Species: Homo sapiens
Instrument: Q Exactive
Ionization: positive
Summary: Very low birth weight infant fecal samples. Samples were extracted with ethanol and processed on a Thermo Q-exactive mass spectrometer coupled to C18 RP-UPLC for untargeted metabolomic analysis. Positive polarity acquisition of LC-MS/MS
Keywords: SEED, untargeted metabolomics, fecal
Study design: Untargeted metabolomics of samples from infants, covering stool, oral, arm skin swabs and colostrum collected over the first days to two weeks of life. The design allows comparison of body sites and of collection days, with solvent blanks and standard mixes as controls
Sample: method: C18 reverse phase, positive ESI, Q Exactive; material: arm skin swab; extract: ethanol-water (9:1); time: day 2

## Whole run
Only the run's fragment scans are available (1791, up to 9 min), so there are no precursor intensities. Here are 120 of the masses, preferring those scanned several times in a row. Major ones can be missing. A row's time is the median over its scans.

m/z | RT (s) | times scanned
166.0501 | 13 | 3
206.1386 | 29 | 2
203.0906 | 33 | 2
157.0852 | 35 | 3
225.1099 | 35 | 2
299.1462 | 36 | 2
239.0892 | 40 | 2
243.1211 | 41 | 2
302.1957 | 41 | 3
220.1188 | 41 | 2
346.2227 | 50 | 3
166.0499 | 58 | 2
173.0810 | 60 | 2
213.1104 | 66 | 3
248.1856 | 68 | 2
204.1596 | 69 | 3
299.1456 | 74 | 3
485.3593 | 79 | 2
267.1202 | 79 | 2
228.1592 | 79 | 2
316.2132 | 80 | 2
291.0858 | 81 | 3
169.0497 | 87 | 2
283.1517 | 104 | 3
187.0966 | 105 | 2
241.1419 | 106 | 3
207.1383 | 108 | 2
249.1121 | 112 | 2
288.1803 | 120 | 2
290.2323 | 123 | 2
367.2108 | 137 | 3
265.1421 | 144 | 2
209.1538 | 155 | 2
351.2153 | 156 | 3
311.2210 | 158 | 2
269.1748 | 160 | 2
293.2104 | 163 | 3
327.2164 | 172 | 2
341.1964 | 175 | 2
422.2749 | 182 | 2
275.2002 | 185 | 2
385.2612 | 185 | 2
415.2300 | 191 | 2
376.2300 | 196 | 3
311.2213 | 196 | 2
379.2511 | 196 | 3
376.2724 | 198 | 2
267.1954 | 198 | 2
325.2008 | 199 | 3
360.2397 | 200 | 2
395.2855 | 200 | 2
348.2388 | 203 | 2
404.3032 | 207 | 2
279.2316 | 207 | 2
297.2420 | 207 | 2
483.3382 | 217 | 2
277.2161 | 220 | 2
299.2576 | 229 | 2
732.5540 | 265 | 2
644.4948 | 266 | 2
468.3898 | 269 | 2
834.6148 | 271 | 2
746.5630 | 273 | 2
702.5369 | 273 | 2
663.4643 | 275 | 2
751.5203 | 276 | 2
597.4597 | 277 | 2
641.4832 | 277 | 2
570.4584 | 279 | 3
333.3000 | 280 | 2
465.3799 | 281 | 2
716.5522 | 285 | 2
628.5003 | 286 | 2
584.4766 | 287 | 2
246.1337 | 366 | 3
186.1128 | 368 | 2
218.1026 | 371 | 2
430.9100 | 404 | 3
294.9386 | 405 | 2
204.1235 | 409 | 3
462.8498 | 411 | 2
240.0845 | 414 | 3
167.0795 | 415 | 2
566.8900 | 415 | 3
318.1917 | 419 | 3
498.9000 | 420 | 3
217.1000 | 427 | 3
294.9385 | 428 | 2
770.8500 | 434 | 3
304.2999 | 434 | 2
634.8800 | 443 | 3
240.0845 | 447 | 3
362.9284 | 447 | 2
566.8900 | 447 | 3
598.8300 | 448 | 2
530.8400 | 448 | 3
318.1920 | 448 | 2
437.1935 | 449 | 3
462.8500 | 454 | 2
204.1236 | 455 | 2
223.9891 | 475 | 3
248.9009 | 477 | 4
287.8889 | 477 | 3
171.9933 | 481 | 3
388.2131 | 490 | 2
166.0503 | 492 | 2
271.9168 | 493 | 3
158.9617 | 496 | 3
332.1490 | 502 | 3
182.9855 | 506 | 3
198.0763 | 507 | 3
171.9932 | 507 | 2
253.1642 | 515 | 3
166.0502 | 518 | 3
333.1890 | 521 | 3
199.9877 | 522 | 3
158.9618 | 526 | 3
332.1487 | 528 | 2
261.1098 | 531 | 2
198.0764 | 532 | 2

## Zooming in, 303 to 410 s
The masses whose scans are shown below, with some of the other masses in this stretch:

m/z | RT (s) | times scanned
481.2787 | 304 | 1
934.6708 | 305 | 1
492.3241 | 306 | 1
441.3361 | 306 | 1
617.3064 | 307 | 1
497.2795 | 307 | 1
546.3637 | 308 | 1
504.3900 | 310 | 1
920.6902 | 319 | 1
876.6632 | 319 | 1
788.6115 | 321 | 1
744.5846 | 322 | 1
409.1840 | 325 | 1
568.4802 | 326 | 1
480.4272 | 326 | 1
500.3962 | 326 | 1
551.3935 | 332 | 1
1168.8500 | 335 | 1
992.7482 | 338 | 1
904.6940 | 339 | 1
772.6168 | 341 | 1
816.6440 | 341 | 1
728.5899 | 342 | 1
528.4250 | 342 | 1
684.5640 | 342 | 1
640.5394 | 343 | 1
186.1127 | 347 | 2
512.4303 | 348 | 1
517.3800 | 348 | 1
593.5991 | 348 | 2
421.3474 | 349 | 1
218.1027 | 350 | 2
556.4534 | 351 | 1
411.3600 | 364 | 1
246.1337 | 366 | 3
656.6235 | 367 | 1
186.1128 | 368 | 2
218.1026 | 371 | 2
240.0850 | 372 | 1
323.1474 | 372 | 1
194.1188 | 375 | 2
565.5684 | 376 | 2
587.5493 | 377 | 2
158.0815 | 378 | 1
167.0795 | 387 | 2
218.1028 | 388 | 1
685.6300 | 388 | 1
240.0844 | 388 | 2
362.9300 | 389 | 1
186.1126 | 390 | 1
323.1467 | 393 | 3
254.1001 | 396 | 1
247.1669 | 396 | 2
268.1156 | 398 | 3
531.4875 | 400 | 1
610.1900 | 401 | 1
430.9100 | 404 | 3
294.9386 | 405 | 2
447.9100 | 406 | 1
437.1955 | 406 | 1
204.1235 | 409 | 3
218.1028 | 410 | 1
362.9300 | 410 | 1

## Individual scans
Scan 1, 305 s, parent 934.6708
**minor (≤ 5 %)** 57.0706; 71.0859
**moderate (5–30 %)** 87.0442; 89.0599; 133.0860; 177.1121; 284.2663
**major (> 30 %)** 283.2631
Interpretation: Likely CCCCCCCCCCCCCCCC(=O)OCCOCCOCCOCCOCCOCCOCCOCCOCCOCCOCCOCCOCCOCCOCCO or a close isomer (C46H92O17, [M+NH4]+). Estimated probability 0.71. Likely class: Fatty Acyls.
Peak assignments:
m/z 283.2631 C18H35O2+
m/z 177.1121 C8H17O4+
m/z 133.0860 C6H13O3+
m/z 89.0599 C4H9O2+
m/z 87.0442 C4H7O2+

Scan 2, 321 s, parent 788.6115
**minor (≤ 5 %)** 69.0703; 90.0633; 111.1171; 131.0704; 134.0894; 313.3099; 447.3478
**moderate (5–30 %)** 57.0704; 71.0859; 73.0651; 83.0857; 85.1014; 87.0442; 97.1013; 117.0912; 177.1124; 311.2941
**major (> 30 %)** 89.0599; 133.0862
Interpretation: Ion C40H86NO13+, likely [M+NH4]+ of C40H82O13; structure open. Estimated probability 0.99. Likely class: Organooxygen compounds.
Peak assignments:
m/z 311.2941 C20H39O2+
m/z 177.1124 C8H17O4+
m/z 133.0862 C6H13O3+
m/z 117.0912 C6H13O2+
m/z 97.1013 C7H13+
m/z 89.0599 C4H9O2+
m/z 87.0442 C4H7O2+
m/z 85.1014 C6H13+
m/z 83.0857 C6H11+
m/z 73.0651 C4H9O+
m/z 71.0859 C5H11+
m/z 57.0704 C4H9+

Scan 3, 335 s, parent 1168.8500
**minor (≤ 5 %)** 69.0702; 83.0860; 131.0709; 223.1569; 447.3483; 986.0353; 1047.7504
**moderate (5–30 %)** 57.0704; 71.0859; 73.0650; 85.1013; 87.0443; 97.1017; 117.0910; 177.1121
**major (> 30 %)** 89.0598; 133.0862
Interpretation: [M+NH4]+ of C58H118O21; a weak lead is CCCCCCCCCCCCCCCCCCOCCOCCOCCOCCOCCOCCOCCOCCOCCOCCOCCOCCOCCOCCOCCOCCOCCOCCOCCOCCO or something close to it. Estimated probability 0.50.
Peak assignments:
m/z 177.1121 C8H17O4+
m/z 133.0862 C6H13O3+
m/z 117.0910 C6H13O2+
m/z 97.1017 C7H13+
m/z 89.0598 C4H9O2+
m/z 87.0443 C4H7O2+
m/z 85.1013 C6H13+
m/z 73.0650 C4H9O+
m/z 71.0859 C5H11+
m/z 57.0704 C4H9+

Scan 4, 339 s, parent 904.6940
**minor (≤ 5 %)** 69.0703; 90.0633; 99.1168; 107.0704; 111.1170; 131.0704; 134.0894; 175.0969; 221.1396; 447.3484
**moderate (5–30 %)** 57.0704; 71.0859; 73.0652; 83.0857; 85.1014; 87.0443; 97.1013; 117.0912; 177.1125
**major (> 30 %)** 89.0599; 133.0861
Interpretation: Ion C46H98NO15+, likely [M+NH4]+ of C46H94O15; structure open. Estimated probability 0.93. Likely class: Organooxygen compounds.
Peak assignments:
m/z 447.3484 C28H47O4+
m/z 177.1125 C8H17O4+
m/z 133.0861 C6H13O3+
m/z 131.0704 C6H11O3+
m/z 117.0912 C6H13O2+
m/z 111.1170 C8H15+
m/z 97.1013 C7H13+
m/z 89.0599 C4H9O2+
m/z 87.0443 C4H7O2+
m/z 85.1014 C6H13+
m/z 83.0857 C6H11+
m/z 73.0652 C4H9O+
m/z 71.0859 C5H11+
m/z 69.0703 C5H9+
m/z 57.0704 C4H9+
Structure candidates for C46H94O15 [M+NH4]+, most likely first:
0.49 CCCCCCCCCCCCCCCCCCOCCOCCOCCOCCOCCOCCOCCOCCOCCOCCOCCOCCOCCOCCO
0.51 something else

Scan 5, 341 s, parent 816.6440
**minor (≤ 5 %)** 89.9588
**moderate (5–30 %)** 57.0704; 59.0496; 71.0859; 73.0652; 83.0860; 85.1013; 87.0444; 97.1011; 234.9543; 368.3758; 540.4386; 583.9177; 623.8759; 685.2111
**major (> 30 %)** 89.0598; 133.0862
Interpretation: Ion C42H90NO13+, likely [M+NH4]+ of C42H86O13; structure open. Estimated probability 0.95. Likely class: Organooxygen compounds.
Peak assignments:
m/z 133.0862 C6H13O3+
m/z 97.1011 C7H13+
m/z 89.0598 C4H9O2+
m/z 87.0444 C4H7O2+
m/z 85.1013 C6H13+
m/z 83.0860 C6H11+
m/z 73.0652 C4H9O+
m/z 71.0859 C5H11+
m/z 59.0496 C3H7O+
m/z 57.0704 C4H9+
Structure candidates for C42H86O13 [M+NH4]+, most likely first:
0.49 CCCCCCCCCCCCCCCCCCOCCOCCOCCOCCOCCOCCOCCOCCOCCOCCOCCOCCO
0.51 something else

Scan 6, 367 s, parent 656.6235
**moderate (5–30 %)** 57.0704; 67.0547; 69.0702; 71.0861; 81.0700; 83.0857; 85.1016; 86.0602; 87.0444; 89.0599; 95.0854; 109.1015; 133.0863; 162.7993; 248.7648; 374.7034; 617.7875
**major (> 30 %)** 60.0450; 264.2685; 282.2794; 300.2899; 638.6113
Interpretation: Tentatively the lipid Cer 40:0;O4 (C40H81NO5, [M+H]+). Estimated probability 0.54.
Peak assignments:
m/z 638.6113 C40H80NO4+
m/z 300.2899 C18H38NO2+
m/z 282.2794 C18H36NO+
m/z 264.2685 C18H34N+
m/z 109.1015 C8H13+
m/z 95.0854 C7H11+
m/z 87.0444 C4H7O2+
m/z 86.0602 C4H8NO+
m/z 85.1016 C6H13+
m/z 83.0857 C6H11+
m/z 81.0700 C6H9+
m/z 71.0861 C5H11+
m/z 69.0702 C5H9+
m/z 67.0547 C5H7+
m/z 60.0450 C2H6NO+
m/z 57.0704 C4H9+

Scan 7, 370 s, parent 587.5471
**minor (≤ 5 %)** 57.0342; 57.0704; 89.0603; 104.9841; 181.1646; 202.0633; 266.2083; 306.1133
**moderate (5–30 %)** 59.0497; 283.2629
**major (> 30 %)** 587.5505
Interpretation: [M+Na]+ of C36H72N2O2; a weak lead is N-[2-(hexadecanoylamino)ethyl]octadecanamide, CCCCCCCCCCCCCCCCCC(=O)NCCNC(=O)CCCCCCCCCCCCCCC or something close to it. This ion alone may not settle the call. Estimated probability 0.64.
Peak assignments:
m/z 587.5505 C36H72N2NaO2+ precursor
m/z 283.2629 C18H35O2+
m/z 266.2083 C14H29NNaO2+
m/z 59.0497 C3H7O+
m/z 57.0704 C4H9+
m/z 57.0342 C3H5O+

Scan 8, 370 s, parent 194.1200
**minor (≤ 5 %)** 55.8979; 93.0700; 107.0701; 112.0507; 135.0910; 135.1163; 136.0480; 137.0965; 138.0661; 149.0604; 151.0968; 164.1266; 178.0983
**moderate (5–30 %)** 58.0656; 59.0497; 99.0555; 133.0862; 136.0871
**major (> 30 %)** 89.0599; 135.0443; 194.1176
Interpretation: Ion C11H16NO2+, likely [M+H]+ of C11H15NO2; structure open. Estimated probability 0.80.
Peak assignments:
m/z 194.1176 C11H16NO2+ precursor
m/z 149.0604 C9H9O2+
m/z 135.1163 C10H15+
m/z 135.0443 C8H7O2+
m/z 59.0497 C3H7O+
m/z 58.0656 C3H8N+

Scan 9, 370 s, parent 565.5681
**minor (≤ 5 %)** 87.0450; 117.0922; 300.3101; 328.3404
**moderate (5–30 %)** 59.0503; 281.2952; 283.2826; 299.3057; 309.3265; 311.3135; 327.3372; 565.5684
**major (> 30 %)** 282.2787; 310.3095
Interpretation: Elutes with scan 7, and the two masses fit one molecule, C36H72N2O2, as [M+Na]+ there and [M+H]+ here. Likely N-[2-(hexadecanoylamino)ethyl]octadecanamide, CCCCCCCCCCCCCCCCCC(=O)NCCNC(=O)CCCCCCCCCCCCCCC or a close isomer (C36H72N2O2, [M+H]+). Estimated probability 0.73. Likely class: Fatty Acyls.
Peak assignments:
m/z 565.5684 C36H73N2O2+ precursor
m/z 327.3372 C20H43N2O+
m/z 310.3095 C20H40NO+
m/z 309.3265 C20H41N2+
m/z 299.3057 C18H39N2O+
m/z 282.2787 C18H36NO+
m/z 281.2952 C18H37N2+

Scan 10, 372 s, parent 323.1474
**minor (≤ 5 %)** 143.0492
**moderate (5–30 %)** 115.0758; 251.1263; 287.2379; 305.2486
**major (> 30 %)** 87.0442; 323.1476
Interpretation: Ion formula probably C15H24NaO6+. This scan alone may not settle the call. Estimated probability 0.77.
Peak assignments:
m/z 323.1476 C15H24NaO6+ precursor
m/z 251.1263 C12H20NaO4+
m/z 143.0492 C10H7O+
m/z 115.0758 C6H11O2+
m/z 87.0442 C4H7O2+

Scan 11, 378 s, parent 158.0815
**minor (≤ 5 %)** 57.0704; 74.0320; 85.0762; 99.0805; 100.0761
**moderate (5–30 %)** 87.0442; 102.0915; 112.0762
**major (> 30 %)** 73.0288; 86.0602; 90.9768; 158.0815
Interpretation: Ion formula probably C7H12NO3+. Estimated probability 0.81.
Peak assignments:
m/z 158.0815 C7H12NO3+ precursor
m/z 112.0762 C6H10NO+
m/z 102.0915 C5H12NO+
m/z 87.0442 C4H7O2+
m/z 86.0602 C4H8NO+
m/z 73.0288 C3H5O2+
m/z 57.0704 C4H9+

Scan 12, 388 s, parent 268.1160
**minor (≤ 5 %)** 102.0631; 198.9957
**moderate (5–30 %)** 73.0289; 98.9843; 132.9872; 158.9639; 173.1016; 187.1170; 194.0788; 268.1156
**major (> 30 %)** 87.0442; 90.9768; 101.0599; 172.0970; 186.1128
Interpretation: Ion C11H19NNaO5+, likely [M+Na]+ of C11H19NO5; structure open. Estimated probability 0.85. Likely class: Carboxylic acids and derivatives. This ion alone may not settle the call.
Peak assignments:
m/z 268.1156 C11H19NNaO5+ precursor
m/z 194.0788 C8H13NNaO3+
m/z 186.1128 C9H16NO3+
m/z 172.0970 C8H14NO3+
m/z 101.0599 C5H9O2+
m/z 87.0442 C4H7O2+
m/z 73.0289 C3H5O2+

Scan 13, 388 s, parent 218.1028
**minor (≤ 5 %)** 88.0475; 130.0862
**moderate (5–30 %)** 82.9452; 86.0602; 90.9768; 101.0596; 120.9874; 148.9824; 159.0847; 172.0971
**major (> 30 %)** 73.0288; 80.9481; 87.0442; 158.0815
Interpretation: Ion C9H16NO5+, likely [M+H]+ of C9H15NO5; structure open. Estimated probability 0.82.
Peak assignments:
m/z 172.0971 C8H14NO3+
m/z 158.0815 C7H12NO3+
m/z 101.0596 C5H9O2+
m/z 87.0442 C4H7O2+
m/z 86.0602 C4H8NO+
m/z 73.0288 C3H5O2+
Structure candidates for C9H15NO5 [M+H]+, most likely first:
0.11 2-[2-acetyloxyethyl(formyl)amino]ethyl acetate, CC(=O)OCCN(C=O)CCOC(C)=O
0.89 something else

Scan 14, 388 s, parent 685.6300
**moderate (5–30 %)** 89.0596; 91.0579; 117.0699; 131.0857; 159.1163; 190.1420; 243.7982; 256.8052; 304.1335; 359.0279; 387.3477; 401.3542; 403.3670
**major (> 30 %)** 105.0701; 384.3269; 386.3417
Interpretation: Small ions: 159.1163 C12H15+, 131.0857 C10H11+, 117.0699 C9H9+, 105.0701 C8H9+, 89.0596 C4H9O2+. No formula scored well. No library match.

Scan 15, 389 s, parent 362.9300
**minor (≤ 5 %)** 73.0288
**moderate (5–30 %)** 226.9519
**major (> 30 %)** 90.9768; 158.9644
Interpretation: Reads as salt cluster ion. Estimated probability 0.97.

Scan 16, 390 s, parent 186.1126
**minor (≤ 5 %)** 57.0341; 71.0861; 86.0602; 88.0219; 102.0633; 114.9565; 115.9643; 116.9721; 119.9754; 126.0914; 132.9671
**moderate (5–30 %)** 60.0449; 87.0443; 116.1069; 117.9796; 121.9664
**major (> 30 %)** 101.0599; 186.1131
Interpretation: Ion formula probably C9H16NO3+. Estimated probability 0.63.
Peak assignments:
m/z 186.1131 C9H16NO3+ precursor
m/z 126.0914 C7H12NO+
m/z 116.1069 C6H14NO+
m/z 101.0599 C5H9O2+
m/z 87.0443 C4H7O2+
m/z 60.0449 C2H6NO+
m/z 57.0341 C3H5O+

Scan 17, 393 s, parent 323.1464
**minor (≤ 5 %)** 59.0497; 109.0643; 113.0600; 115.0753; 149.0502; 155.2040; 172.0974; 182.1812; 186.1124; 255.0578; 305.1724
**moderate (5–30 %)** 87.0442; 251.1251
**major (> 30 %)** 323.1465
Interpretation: Ion formula probably C15H24NaO6+. This scan alone may not settle the call. Estimated probability 0.77.
Peak assignments:
m/z 323.1465 C15H24NaO6+ precursor
m/z 251.1251 C12H20NaO4+
m/z 115.0753 C6H11O2+
m/z 113.0600 C6H9O2+
m/z 109.0643 C7H9O+
m/z 87.0442 C4H7O2+
m/z 59.0497 C3H7O+

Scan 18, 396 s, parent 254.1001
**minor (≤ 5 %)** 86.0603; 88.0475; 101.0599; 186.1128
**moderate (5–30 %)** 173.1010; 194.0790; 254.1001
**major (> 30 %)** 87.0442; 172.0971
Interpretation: Tentatively 2-[acetyl(2-acetyloxyethyl)amino]ethyl acetate, CC(=O)OCCN(CCOC(C)=O)C(C)=O (C10H17NO5, [M+Na]+). Estimated probability 0.65. Likely class: Carboxylic acids and derivatives.
Peak assignments:
m/z 254.1001 C10H17NNaO5+ precursor
m/z 194.0790 C8H13NNaO3+
m/z 172.0971 C8H14NO3+
m/z 87.0442 C4H7O2+
Structure candidates for C10H17NO5 [M+Na]+, most likely first:
0.65 2-[acetyl(2-acetyloxyethyl)amino]ethyl acetate, CC(=O)OCCN(CCOC(C)=O)C(C)=O
0.35 something else

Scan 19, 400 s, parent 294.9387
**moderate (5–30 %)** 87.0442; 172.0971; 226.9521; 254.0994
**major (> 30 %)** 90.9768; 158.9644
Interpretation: Reads as salt cluster ion. Estimated probability 0.80.

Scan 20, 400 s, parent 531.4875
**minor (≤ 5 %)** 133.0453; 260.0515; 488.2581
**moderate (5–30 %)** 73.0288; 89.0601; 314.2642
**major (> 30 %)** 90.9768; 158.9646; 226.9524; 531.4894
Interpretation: Composition C32H64N2NaO2+; not identified further. This ion alone may not settle the call. Much of the strong signal is not assigned to this ion.

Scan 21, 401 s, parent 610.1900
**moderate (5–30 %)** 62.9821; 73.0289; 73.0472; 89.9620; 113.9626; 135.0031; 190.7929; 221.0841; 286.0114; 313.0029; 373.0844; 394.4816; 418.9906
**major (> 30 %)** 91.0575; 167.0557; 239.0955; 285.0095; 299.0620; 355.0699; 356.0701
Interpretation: Reads as siloxane background ion. Estimated probability 0.95.

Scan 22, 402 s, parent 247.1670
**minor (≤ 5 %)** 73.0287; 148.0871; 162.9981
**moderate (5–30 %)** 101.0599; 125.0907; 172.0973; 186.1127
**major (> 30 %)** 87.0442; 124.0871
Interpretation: Ion formula probably C12H19N6+. This spectrum alone may not be enough to confirm it. Estimated probability 0.77.
Peak assignments:
m/z 124.0871 C6H10N3+

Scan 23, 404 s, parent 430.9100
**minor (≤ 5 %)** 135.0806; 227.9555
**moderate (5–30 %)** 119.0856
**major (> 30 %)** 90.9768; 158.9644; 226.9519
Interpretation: Reads as salt cluster ion. Estimated probability 0.80.

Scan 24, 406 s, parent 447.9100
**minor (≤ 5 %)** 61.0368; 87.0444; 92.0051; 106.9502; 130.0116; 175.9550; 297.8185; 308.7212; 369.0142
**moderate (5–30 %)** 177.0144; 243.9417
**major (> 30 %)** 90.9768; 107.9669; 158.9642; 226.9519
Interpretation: Reads as inorganic or metal-containing ion. Estimated probability 0.80.

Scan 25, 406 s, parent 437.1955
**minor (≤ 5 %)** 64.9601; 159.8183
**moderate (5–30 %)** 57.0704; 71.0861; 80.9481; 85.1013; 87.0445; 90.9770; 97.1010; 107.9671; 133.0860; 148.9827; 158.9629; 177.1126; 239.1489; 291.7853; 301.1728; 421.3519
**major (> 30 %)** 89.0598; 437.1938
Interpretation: Small ions: 133.0860 C6H13O3+, 97.1010 C7H13+, 89.0598 C4H9O2+, 87.0445 C4H7O2+, 85.1013 C6H13+, 71.0861 C5H11+, 57.0704 C4H9+. Often a marker: 133.0860 (polyethylene glycol unit), 89.0598 (polyethylene glycol unit); isomers are possible. No formula scored well. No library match.

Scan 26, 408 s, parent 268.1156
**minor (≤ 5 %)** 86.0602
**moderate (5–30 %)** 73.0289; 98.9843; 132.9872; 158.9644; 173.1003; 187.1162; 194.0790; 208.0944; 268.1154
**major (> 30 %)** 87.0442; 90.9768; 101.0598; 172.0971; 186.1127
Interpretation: Small ions: 172.0971 C8H14NO3+, 101.0598 C5H9O2+, 87.0442 C4H7O2+, 73.0289 C3H5O2+. No formula scored well. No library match.

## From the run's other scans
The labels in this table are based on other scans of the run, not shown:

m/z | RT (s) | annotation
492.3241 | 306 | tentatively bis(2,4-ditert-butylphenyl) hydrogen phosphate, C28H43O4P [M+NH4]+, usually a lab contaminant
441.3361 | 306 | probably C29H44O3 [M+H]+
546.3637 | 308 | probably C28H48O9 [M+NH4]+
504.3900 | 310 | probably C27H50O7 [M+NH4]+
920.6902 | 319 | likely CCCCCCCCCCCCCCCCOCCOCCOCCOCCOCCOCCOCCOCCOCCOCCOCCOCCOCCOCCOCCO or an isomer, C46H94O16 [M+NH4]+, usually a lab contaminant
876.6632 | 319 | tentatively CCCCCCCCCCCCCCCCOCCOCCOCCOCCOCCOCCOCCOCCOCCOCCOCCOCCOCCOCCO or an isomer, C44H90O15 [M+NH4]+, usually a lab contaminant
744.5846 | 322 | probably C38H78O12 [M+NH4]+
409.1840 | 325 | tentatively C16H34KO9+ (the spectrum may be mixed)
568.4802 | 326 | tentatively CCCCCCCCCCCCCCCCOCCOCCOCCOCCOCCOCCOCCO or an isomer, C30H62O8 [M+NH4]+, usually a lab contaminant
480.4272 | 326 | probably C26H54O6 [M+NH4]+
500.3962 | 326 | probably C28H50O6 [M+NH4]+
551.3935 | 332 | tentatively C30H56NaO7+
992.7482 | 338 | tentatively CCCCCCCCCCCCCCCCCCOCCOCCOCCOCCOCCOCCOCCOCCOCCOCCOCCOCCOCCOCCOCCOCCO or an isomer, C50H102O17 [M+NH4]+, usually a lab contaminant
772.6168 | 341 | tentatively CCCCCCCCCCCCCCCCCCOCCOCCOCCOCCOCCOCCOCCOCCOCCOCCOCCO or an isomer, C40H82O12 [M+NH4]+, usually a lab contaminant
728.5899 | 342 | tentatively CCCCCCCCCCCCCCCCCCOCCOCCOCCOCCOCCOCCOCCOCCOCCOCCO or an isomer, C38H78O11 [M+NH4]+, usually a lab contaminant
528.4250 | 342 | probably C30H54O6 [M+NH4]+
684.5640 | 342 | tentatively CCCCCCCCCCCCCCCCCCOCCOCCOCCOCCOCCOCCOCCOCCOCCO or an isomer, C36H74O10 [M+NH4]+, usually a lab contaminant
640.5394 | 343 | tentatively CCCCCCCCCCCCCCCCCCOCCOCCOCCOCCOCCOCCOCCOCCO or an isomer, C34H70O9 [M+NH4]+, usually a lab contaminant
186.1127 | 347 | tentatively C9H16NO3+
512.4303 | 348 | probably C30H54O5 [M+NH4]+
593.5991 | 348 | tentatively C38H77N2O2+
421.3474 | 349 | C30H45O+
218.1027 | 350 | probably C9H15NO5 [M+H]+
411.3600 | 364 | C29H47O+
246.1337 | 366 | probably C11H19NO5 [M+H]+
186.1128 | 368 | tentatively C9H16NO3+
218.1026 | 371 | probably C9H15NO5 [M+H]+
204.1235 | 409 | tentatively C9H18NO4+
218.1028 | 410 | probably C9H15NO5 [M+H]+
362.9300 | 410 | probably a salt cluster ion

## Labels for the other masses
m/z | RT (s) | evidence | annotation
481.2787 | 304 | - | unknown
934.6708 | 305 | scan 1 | likely CCCCCCCCCCCCCCCC(=O)OCCOCCOCCOCCOCCOCCOCCOCCOCCOCCOCCOCCOCCOCCOCCO or an isomer, C46H92O17 [M+NH4]+, usually a lab contaminant
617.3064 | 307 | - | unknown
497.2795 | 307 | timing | probably [M+Na]+ of the molecule that gives 492.3241 (C28H43O4P), usually a lab contaminant
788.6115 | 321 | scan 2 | probably C40H82O13 [M+NH4]+
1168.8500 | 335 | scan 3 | tentatively CCCCCCCCCCCCCCCCCCOCCOCCOCCOCCOCCOCCOCCOCCOCCOCCOCCOCCOCCOCCOCCOCCOCCOCCOCCOCCO or an isomer, C58H118O21 [M+NH4]+, usually a lab contaminant
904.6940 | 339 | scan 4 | probably C46H94O15 [M+NH4]+, in a PEG-type series, so probably a contaminant
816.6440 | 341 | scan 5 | probably C42H86O13 [M+NH4]+, in a PEG-type series, so probably a contaminant
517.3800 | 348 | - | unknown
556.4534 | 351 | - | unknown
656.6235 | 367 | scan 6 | tentatively Cer 40:0;O4, C40H81NO5 [M+H]+
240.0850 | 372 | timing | probably [M+Na]+ of the molecule that gives 218.1026 (C9H15NO5)
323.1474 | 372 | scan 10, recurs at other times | tentatively C15H24NaO6+ (perhaps background, or a peak's tail)
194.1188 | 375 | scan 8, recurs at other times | probably C11H15NO2 [M+H]+ (perhaps background, or a peak's tail)
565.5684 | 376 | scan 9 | likely N-[2-(hexadecanoylamino)ethyl]octadecanamide or an isomer, C36H72N2O2 [M+H]+, usually a lab contaminant
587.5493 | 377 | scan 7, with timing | probably [M+Na]+ of the molecule that gives 565.5684 (likely N-[2-(hexadecanoylamino)ethyl]octadecanamide or an isomer), usually a lab contaminant
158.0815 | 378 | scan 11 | tentatively C7H12NO3+
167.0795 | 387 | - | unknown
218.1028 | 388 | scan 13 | probably C9H15NO5 [M+H]+
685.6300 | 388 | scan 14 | unknown
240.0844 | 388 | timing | probably [M+Na]+ of the molecule that gives 218.1028 (C9H15NO5)
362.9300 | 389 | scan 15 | probably a salt cluster ion
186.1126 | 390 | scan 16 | tentatively C9H16NO3+
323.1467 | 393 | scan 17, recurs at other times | tentatively C15H24NaO6+ (perhaps background, or a peak's tail)
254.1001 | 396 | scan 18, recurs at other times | tentatively 2-[acetyl(2-acetyloxyethyl)amino]ethyl acetate, C10H17NO5 [M+Na]+, usually a lab contaminant (perhaps background, or a peak's tail)
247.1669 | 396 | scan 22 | tentatively C12H19N6+
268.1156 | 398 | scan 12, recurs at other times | probably C11H19NO5 [M+Na]+ (perhaps background, or a peak's tail)
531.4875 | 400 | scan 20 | probably C32H64N2NaO2+ (the spectrum may be mixed)
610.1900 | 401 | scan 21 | probably a siloxane background ion
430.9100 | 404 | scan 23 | probably a salt cluster ion
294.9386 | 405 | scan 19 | probably a salt cluster ion
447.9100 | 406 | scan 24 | probably an inorganic or metal-containing ion
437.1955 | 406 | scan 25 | unknown

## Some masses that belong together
- At 306 s, 2 masses probably come from one molecule, tentatively bis(2,4-ditert-butylphenyl) hydrogen phosphate (C28H43O4P), usually a lab contaminant: 492.3241 [M+NH4]+ and 497.2795 [M+Na]+.
- At 371 s, 2 masses probably come from one molecule, C9H15NO5: 218.1026 [M+H]+ and 240.0850 [M+Na]+.
- At 376 s, 2 masses probably come from one molecule, likely N-[2-(hexadecanoylamino)ethyl]octadecanamide or an isomer (C36H72N2O2), usually a lab contaminant: 565.5684 [M+H]+ and 587.5493 [M+Na]+.
- At 388 s, 2 masses probably come from one molecule, C9H15NO5: 218.1028 [M+H]+ and 240.0844 [M+Na]+.